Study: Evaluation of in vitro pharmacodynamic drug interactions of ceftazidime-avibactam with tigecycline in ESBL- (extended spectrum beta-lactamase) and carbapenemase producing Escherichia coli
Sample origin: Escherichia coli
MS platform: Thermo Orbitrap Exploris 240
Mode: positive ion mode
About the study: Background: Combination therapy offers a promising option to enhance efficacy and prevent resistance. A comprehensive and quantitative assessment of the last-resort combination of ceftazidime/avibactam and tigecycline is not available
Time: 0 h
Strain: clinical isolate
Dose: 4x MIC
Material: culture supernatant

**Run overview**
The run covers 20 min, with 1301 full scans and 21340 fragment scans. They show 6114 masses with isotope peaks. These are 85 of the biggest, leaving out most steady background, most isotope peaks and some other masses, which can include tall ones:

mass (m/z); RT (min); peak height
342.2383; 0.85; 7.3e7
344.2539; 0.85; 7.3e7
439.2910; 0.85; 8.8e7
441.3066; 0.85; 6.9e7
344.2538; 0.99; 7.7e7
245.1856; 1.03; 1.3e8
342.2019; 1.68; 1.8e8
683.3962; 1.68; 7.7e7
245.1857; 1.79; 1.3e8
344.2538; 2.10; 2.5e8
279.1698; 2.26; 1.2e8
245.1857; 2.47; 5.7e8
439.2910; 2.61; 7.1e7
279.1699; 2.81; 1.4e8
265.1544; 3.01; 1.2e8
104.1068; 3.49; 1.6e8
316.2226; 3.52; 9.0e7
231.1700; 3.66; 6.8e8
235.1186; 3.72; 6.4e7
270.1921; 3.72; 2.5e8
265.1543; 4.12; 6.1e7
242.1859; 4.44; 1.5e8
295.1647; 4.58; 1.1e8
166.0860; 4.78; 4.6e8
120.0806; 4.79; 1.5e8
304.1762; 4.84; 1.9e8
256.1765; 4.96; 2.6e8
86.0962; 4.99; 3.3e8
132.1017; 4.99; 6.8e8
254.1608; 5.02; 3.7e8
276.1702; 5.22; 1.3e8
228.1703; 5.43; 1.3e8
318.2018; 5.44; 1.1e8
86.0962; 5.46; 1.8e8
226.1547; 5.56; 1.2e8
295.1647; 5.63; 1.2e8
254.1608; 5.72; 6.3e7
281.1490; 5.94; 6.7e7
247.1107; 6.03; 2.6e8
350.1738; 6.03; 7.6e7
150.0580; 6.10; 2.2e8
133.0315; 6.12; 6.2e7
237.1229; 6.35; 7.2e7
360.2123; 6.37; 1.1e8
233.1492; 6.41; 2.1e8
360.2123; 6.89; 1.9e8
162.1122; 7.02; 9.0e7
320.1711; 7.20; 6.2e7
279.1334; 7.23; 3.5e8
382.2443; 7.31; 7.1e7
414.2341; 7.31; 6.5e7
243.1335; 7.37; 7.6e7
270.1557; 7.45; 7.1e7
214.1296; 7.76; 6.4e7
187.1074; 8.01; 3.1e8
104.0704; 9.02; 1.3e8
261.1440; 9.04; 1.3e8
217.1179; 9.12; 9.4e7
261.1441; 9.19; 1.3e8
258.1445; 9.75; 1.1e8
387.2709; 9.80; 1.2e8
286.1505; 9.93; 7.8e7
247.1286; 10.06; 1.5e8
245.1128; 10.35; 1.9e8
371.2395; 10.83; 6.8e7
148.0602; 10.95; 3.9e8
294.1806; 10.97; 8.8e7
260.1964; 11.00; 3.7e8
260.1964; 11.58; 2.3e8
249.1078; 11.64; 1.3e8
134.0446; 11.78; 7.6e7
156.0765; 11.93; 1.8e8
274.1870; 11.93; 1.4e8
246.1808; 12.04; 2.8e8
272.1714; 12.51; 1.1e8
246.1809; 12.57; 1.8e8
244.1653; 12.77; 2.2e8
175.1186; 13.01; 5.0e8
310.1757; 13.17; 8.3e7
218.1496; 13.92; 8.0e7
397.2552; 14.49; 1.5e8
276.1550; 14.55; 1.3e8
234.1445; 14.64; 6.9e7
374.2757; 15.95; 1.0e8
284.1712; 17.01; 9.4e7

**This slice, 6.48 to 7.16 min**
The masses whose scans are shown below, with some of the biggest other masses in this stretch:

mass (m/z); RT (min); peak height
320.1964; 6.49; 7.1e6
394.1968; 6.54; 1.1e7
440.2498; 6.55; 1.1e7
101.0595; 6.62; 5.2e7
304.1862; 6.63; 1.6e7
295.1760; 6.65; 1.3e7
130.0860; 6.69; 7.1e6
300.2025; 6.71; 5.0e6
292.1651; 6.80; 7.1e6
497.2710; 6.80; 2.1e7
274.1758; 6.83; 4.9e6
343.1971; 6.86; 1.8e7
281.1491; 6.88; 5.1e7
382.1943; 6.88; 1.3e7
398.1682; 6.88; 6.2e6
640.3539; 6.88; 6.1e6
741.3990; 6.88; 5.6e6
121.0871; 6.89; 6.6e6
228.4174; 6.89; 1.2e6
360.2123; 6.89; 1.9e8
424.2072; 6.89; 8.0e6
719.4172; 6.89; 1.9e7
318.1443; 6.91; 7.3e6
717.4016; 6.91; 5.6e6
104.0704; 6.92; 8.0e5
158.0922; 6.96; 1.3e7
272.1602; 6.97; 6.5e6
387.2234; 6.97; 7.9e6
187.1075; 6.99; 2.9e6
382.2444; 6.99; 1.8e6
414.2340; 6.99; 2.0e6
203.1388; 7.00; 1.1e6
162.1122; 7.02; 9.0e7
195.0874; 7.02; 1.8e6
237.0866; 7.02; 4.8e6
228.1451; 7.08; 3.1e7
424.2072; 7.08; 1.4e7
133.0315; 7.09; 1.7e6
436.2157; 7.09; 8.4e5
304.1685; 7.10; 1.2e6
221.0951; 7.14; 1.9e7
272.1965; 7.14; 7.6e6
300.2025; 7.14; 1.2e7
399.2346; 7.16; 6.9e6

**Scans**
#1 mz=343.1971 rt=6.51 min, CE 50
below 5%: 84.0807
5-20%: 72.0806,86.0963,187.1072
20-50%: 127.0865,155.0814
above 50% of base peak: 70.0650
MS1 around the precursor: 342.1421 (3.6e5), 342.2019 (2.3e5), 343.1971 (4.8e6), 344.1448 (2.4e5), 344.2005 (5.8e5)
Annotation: Ion C15H27N4O5+, likely [M+H]+ of C15H26N4O5; structure open. Confidence 0.96. Likely class: Polypeptides.
Peak assignments: 187.1072 C8H15N2O3+; 155.0814 C7H11N2O2+; 127.0865 C6H11N2O+; 86.0963 C5H12N+; 72.0806 C4H10N+; 70.0650 C4H8N+

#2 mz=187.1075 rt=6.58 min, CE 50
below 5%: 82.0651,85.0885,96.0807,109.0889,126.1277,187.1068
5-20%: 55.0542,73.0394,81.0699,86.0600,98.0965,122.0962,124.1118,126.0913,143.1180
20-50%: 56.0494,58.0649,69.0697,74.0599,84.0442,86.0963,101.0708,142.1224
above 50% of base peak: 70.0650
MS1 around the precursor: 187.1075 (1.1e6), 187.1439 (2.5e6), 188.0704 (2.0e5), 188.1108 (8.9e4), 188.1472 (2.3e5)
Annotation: The ion is C8H15N2O3+. Possibly formed in the source. Confidence 1.00.
Peak assignments: 187.1068 C8H15N2O3+ precursor; 143.1180 C7H15N2O+ loss of CO2; 126.0913 C7H12NO+ loss of CH3NO2; 101.0708 C4H9N2O+ loss of C4H6O2; 98.0965 C6H12N+ loss of C2H3NO3; 86.0963 C5H12N+; 86.0600 C4H8NO+; 84.0442 C4H6NO+; 82.0651 C5H8N+; 81.0699 C6H9+; 74.0599 C3H8NO+; 73.0394 C2H5N2O+; 70.0650 C4H8N+; 69.0697 C5H9+; 58.0649 C3H8N+; 56.0494 C3H6N+; 55.0542 C4H7+

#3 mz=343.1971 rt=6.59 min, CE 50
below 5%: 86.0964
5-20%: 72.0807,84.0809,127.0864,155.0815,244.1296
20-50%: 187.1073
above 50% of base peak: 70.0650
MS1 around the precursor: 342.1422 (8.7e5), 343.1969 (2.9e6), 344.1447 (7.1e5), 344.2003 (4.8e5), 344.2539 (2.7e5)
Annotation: Ion C15H27N4O5+, likely [M+H]+ of C15H26N4O5; structure open. Confidence 1.00. Likely class: Polypeptides.
Peak assignments: 244.1296 C10H18N3O4+ loss of C5H9NO; 187.1073 C8H15N2O3+; 155.0815 C7H11N2O2+; 127.0864 C6H11N2O+; 86.0964 C5H12N+; 84.0809 C5H10N+; 72.0807 C4H10N+; 70.0650 C4H8N+
Candidates for C15H26N4O5 [M+H]+, with the chance of each: 0.23 CC(NC(=O)C1CCCN1C(=O)CNC(=O)C(N)C(C)C)C(=O)O (in silico); 0.77 other

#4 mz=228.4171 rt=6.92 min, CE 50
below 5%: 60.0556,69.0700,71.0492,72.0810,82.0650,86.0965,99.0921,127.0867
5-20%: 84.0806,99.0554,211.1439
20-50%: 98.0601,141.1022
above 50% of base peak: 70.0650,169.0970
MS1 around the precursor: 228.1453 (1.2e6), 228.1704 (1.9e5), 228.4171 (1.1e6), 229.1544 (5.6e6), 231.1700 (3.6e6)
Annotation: Formula: undetermined. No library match. The spectrum may be mixed.

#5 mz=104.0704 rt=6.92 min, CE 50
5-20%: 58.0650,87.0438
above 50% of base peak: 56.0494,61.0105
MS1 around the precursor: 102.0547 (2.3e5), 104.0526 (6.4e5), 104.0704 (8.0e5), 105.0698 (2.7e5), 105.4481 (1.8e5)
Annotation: Ion C4H10NO2+, likely [M+H]+ of C4H9NO2; structure open. Much of the strong signal is not assigned to this ion.

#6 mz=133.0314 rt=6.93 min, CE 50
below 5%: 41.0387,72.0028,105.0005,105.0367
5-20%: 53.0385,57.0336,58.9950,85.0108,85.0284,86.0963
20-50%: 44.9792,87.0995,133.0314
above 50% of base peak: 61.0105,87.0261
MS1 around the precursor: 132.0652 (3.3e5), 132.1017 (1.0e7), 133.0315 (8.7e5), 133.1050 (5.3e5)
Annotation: Ion C5H9O2S+, likely [M+H]+ of C5H8O2S; structure open. Confidence 0.73.
Peak assignments: 133.0314 C5H9O2S+ precursor; 105.0367 C4H9OS+ loss of CO; 105.0005 C3H5O2S+ loss of C2H4; 87.0261 C4H7S+ loss of CH2O2; 85.0284 C4H5O2+ loss of CH4S; 85.0108 C4H5S+ loss of CH4O2; 61.0105 C2H5S+ loss of C3H4O2; 58.9950 C2H3S+ loss of C3H6O2; 57.0336 C3H5O+ loss of C2H4OS; 53.0385 C4H5+ loss of CH4O2S; 44.9792 CHS+ loss of C4H8O2; 41.0387 C3H5+ loss of C2H4O2S
Candidates for C5H8O2S [M+H]+, with the chance of each: 0.19 3-methylsulfanyloxolan-2-one, CSC1CCOC1=O; 0.81 other

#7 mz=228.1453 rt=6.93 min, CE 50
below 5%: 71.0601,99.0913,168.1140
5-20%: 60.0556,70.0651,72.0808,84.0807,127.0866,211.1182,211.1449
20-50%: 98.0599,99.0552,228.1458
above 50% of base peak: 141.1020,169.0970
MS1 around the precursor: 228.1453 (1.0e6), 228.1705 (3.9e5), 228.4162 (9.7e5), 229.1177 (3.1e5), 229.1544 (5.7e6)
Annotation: By mass alone: 169.0970 C8H13N2O2+, 141.1020 C7H13N2O+, 127.0866 C6H11N2O+, 99.0552 C4H7N2O+, 84.0807 C5H10N+, 72.0808 C4H10N+, 70.0651 C4H8N+. Formula: undetermined. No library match. The spectrum may be mixed.

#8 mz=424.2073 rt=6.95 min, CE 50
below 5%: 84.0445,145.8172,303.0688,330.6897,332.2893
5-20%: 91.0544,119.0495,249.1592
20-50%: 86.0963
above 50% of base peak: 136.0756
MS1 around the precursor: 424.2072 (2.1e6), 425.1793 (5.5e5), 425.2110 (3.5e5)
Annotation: Tentatively Tyr-Ile-Glu, CCC(C)C(NC(=O)C(N)Cc1ccc(O)cc1)C(=O)NC(CCC(=O)O)C(=O)O or a related isomer (C20H29N3O7, [M+H]+). Confidence 0.53. Likely class: Polypeptides.
Peak assignments: 249.1592 C14H21N2O2+; 136.0756 C8H10NO+; 119.0495 C8H7O+; 91.0544 C7H7+; 86.0963 C5H12N+; 84.0445 C4H6NO+

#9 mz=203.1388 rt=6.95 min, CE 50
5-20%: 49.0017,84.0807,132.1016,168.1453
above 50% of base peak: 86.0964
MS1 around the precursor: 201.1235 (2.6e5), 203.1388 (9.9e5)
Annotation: Ion C9H19N2O3+, likely [M+H]+ of C9H18N2O3; structure open. Confidence 0.84. Likely class: Carboxylic acids and derivatives.
Peak assignments: 132.1016 C6H14NO2+ loss of C3H5NO; 86.0964 C5H12N+; 84.0807 C5H10N+
Candidates for C9H18N2O3 [M+H]+, with the chance of each: 0.37 Ala-Leu, CC(C)CC(NC(=O)C(C)N)C(=O)O; 0.22 Ala-Ile, CCC(C)C(NC(=O)C(C)N)C(=O)O; 0.03 Leu-ala, CC(C)CC(N)C(=O)NC(C)C(=O)O; 0.38 other

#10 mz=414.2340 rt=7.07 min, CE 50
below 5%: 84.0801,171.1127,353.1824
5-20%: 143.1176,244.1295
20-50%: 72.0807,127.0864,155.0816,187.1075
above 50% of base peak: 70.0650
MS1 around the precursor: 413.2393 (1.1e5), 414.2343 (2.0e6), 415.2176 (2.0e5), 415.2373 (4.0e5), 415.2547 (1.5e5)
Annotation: Tentatively CC(N)C(=O)NC(C(=O)NCC(=O)N1CCCC1C(=O)NC(C)C(=O)O)C(C)C or a related isomer (C18H31N5O6, [M+H]+). Confidence 0.51. Likely class: Polypeptides.
Peak assignments: 353.1824 C16H25N4O5+ loss of C2H7NO; 244.1295 C10H18N3O4+; 187.1075 C8H15N2O3+; 155.0816 C7H11N2O2+; 143.1176 C7H15N2O+; 127.0864 C6H11N2O+; 72.0807 C4H10N+; 70.0650 C4H8N+
Candidates for C18H31N5O6 [M+H]+, with the chance of each: 0.39 CC(N)C(=O)NC(C(=O)NCC(=O)N1CCCC1C(=O)NC(C)C(=O)O)C(C)C; 0.03 CC(NC(=O)C1CCCN1C(=O)CNC(=O)C(C)NC(=O)C(N)C(C)C)C(=O)O (in silico); 0.58 other

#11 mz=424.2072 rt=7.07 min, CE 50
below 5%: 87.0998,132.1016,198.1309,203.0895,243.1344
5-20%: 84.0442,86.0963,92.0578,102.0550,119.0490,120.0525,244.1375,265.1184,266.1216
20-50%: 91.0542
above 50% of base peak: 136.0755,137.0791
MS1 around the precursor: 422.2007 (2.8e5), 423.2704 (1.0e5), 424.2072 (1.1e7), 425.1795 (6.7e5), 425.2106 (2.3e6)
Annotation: Tentatively Tyr-Glu-Leu, CC(C)CC(NC(=O)C(CCC(=O)O)NC(=O)C(N)Cc1ccc(O)cc1)C(=O)O or a related isomer (C20H29N3O7, [M+H]+). Confidence 0.52.
Peak assignments: 265.1184 C13H17N2O4+; 243.1344 C11H19N2O4+; 136.0755 C8H10NO+; 132.1016 C6H14NO2+; 119.0490 C8H7O+; 102.0550 C4H8NO2+; 91.0542 C7H7+; 86.0963 C5H12N+; 84.0442 C4H6NO+
Candidates for C20H29N3O7 [M+H]+, with the chance of each: 0.06 Tyr-Glu-Leu, CC(C)CC(NC(=O)C(CCC(=O)O)NC(=O)C(N)Cc1ccc(O)cc1)C(=O)O; 0.04 Tyr-Glu-Ile, CCC(C)C(NC(=O)C(CCC(=O)O)NC(=O)C(N)Cc1ccc(O)cc1)C(=O)O; 0.90 other

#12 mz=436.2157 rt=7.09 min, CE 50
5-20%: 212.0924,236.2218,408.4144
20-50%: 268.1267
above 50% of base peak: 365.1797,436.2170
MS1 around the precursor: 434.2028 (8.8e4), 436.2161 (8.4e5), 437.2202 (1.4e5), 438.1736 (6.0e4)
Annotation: Ion C18H31N5NaO6+, likely [M+Na]+ of C18H31N5O6; structure open. A better scan would help confirm this. Confidence 0.91.
Peak assignments: 436.2170 C18H31N5NaO6+ precursor; 365.1797 C15H26N4NaO5+ loss of C3H5NO; 268.1267 C10H19N3NaO4+
Candidates for C18H31N5O6 [M+Na]+, with the chance of each: 0.39 CC(N)C(=O)NC(C(=O)NCC(=O)N1CCCC1C(=O)NC(C)C(=O)O)C(C)C; 0.61 other

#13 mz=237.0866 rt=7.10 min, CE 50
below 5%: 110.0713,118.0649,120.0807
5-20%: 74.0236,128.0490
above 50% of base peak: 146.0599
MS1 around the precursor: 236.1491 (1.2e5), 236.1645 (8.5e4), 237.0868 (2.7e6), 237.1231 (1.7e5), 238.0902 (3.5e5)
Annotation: Tentatively 3-(3-hydroxy-2-oxo-2,3-dihydro-1H-indol-3-yl)-alanine, NC(CC1(O)C(=O)Nc2ccccc21)C(=O)O or a related isomer (C11H12N2O4, [M+H]+). Confidence 0.51.
Peak assignments: 146.0599 C9H8NO+ loss of C2H5NO3; 128.0490 C9H6N+; 120.0807 C8H10N+; 74.0236 C2H4NO2+
Candidates for C11H12N2O4 [M+H]+, with the chance of each: 0.40 3-(3-hydroxy-2-oxo-2,3-dihydro-1H-indol-3-yl)-alanine, NC(CC1(O)C(=O)Nc2ccccc21)C(=O)O; 0.60 other

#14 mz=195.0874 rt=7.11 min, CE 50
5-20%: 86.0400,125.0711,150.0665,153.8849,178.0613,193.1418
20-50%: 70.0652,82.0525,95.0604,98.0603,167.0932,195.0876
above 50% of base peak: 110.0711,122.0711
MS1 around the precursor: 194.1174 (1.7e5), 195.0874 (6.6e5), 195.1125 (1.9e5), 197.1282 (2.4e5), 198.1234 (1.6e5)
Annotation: Tentatively Cyclo(-Gly-His), O=C1CNC(=O)C(Cc2cnc[nH]2)N1 or a related isomer (C8H10N4O2, [M+H]+). Confidence 0.63. Likely class: Carboxylic acids and derivatives.
Peak assignments: 195.0876 C8H11N4O2+ precursor; 178.0613 C8H8N3O2+ loss of NH3; 167.0932 C7H11N4O+ loss of CO; 150.0665 C7H8N3O+ loss of CH3NO; 125.0711 C6H9N2O+ loss of C2H2N2O; 122.0711 C6H8N3+ loss of C2H3NO2; 110.0711 C5H8N3+ loss of C3H3NO2; 98.0603 C5H8NO+ loss of C3H3N3O; 95.0604 C5H7N2+; 70.0652 C4H8N+

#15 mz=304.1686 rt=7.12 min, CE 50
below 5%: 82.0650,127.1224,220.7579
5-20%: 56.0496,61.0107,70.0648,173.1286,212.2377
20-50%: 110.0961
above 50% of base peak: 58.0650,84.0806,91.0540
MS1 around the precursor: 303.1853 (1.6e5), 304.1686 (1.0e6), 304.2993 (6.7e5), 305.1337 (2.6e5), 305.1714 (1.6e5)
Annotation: Best ion formula, uncertain: C13H24N3O5+. The selected precursor is its M+2 isotope peak. Confidence 0.66.

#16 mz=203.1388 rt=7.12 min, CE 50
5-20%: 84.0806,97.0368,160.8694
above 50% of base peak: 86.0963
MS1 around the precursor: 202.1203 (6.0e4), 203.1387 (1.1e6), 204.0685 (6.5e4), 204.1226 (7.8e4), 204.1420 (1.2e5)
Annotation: Ion C9H19N2O3+, likely [M+H]+ of C9H18N2O3; structure open. Confidence 0.76. Likely class: Carboxylic acids and derivatives.
Peak assignments: 86.0963 C5H12N+; 84.0806 C5H10N+
Candidates for C9H18N2O3 [M+H]+, with the chance of each: 0.34 Ala-Leu, CC(C)CC(NC(=O)C(C)N)C(=O)O; 0.05 Leu-ala, CC(C)CC(N)C(=O)NC(C)C(=O)O; 0.61 other

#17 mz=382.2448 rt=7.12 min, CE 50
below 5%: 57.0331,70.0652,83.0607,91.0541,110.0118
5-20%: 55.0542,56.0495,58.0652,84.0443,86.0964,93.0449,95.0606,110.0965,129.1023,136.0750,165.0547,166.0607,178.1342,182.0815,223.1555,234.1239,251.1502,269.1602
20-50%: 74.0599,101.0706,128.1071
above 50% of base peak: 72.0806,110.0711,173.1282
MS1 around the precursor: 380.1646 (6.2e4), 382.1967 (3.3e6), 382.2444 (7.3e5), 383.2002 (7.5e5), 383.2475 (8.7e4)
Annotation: Tentatively CCC(C)C(N)C(=O)NC(Cc1cnc[nH]1)C(=O)NC(CC(C)C)C(=O)O or a related isomer (C18H31N5O4, [M+H]+). Confidence 0.51. Likely class: Polypeptides. The spectrum may be mixed.
Peak assignments: 269.1602 C12H21N4O3+; 251.1502 C12H19N4O2+; 234.1239 C12H16N3O2+; 223.1555 C11H19N4O+; 182.0815 C9H12NO3+; 178.1342 C10H16N3+; 173.1282 C8H17N2O2+; 166.0607 C7H8N3O2+; 165.0547 C9H9O3+; 136.0750 C8H10NO+; 129.1023 C6H13N2O+; 128.1071 C7H14NO+; 110.0965 C7H12N+; 110.0711 C5H8N3+; 101.0706 C4H9N2O+; 95.0606 C5H7N2+; 93.0449 C5H5N2+; 91.0541 C7H7+; 86.0964 C5H12N+; 84.0443 C4H6NO+; 83.0607 C4H7N2+; 74.0599 C3H8NO+; 72.0806 C4H10N+; 70.0652 C4H8N+; 58.0652 C3H8N+; 56.0495 C3H6N+; 55.0542 C4H7+

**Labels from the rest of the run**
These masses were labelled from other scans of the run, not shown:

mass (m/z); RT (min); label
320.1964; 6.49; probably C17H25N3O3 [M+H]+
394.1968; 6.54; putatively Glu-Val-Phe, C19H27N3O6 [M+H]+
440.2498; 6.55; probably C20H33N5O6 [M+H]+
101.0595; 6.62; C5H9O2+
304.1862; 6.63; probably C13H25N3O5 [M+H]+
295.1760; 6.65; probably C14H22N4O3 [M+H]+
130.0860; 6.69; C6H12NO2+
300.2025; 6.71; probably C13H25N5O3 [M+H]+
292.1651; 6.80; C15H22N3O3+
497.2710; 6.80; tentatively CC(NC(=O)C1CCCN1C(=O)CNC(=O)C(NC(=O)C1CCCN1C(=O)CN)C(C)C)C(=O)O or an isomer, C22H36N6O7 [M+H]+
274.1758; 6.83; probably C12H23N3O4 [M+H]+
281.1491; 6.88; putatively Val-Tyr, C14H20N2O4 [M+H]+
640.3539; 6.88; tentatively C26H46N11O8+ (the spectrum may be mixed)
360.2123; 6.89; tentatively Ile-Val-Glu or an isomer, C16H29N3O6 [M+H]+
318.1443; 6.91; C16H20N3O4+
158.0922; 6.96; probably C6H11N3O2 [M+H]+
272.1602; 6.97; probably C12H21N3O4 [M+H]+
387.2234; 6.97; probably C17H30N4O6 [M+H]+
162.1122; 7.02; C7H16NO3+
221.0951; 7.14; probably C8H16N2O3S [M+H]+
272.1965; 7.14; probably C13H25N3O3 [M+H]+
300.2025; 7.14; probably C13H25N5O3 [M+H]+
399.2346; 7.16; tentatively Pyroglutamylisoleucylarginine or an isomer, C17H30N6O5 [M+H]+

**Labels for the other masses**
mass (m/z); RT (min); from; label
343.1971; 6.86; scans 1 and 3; probably C15H26N4O5 [M+H]+
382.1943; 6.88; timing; probably [M+Na]+ of the molecule that gives 360.2123 (tentatively Ile-Val-Glu or an isomer)
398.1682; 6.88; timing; probably [M+K]+ of the molecule that gives 360.2123 (tentatively Ile-Val-Glu or an isomer)
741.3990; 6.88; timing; probably [2M+Na]+ of the molecule that gives 360.2123 (tentatively Ile-Val-Glu or an isomer)
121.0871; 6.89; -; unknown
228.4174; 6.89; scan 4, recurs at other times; unknown (perhaps background, or a peak's tail)
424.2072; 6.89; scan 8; tentatively Tyr-Ile-Glu or an isomer, C20H29N3O7 [M+H]+
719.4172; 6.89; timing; probably [2M+H]+ of the molecule that gives 360.2123 (tentatively Ile-Val-Glu or an isomer)
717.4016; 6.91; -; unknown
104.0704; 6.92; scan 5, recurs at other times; probably C4H9NO2 [M+H]+ (the spectrum may be mixed) (perhaps background, or a peak's tail)
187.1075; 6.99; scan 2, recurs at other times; C8H15N2O3+ (perhaps background, or a peak's tail)
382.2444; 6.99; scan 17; tentatively CCC(C)C(N)C(=O)NC(Cc1cnc[nH]1)C(=O)NC(CC(C)C)C(=O)O or an isomer, C18H31N5O4 [M+H]+ (the spectrum may be mixed)
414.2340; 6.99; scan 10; tentatively CC(N)C(=O)NC(C(=O)NCC(=O)N1CCCC1C(=O)NC(C)C(=O)O)C(C)C or an isomer, C18H31N5O6 [M+H]+
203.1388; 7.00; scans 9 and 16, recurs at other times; probably C9H18N2O3 [M+H]+ (perhaps background, or a peak's tail)
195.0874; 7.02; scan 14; tentatively Cyclo(-Gly-His) or an isomer, C8H10N4O2 [M+H]+
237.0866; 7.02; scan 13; tentatively 3-(3-hydroxy-2-oxo-2,3-dihydro-1H-indol-3-yl)-alanine or an isomer, C11H12N2O4 [M+H]+
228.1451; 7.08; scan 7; unknown
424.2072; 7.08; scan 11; tentatively Tyr-Glu-Leu or an isomer, C20H29N3O7 [M+H]+
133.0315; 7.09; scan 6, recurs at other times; probably C5H8O2S [M+H]+ (perhaps background, or a peak's tail)
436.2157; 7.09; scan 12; probably C18H31N5O6 [M+Na]+
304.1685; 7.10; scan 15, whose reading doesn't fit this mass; unknown

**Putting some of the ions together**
- At 6.89 min, 5 masses probably come from one molecule, tentatively Ile-Val-Glu or an isomer (C16H29N3O6): 360.2123 [M+H]+, 382.1943 [M+Na]+, 398.1682 [M+K]+, 719.4172 [2M+H]+ and 741.3990 [2M+Na]+.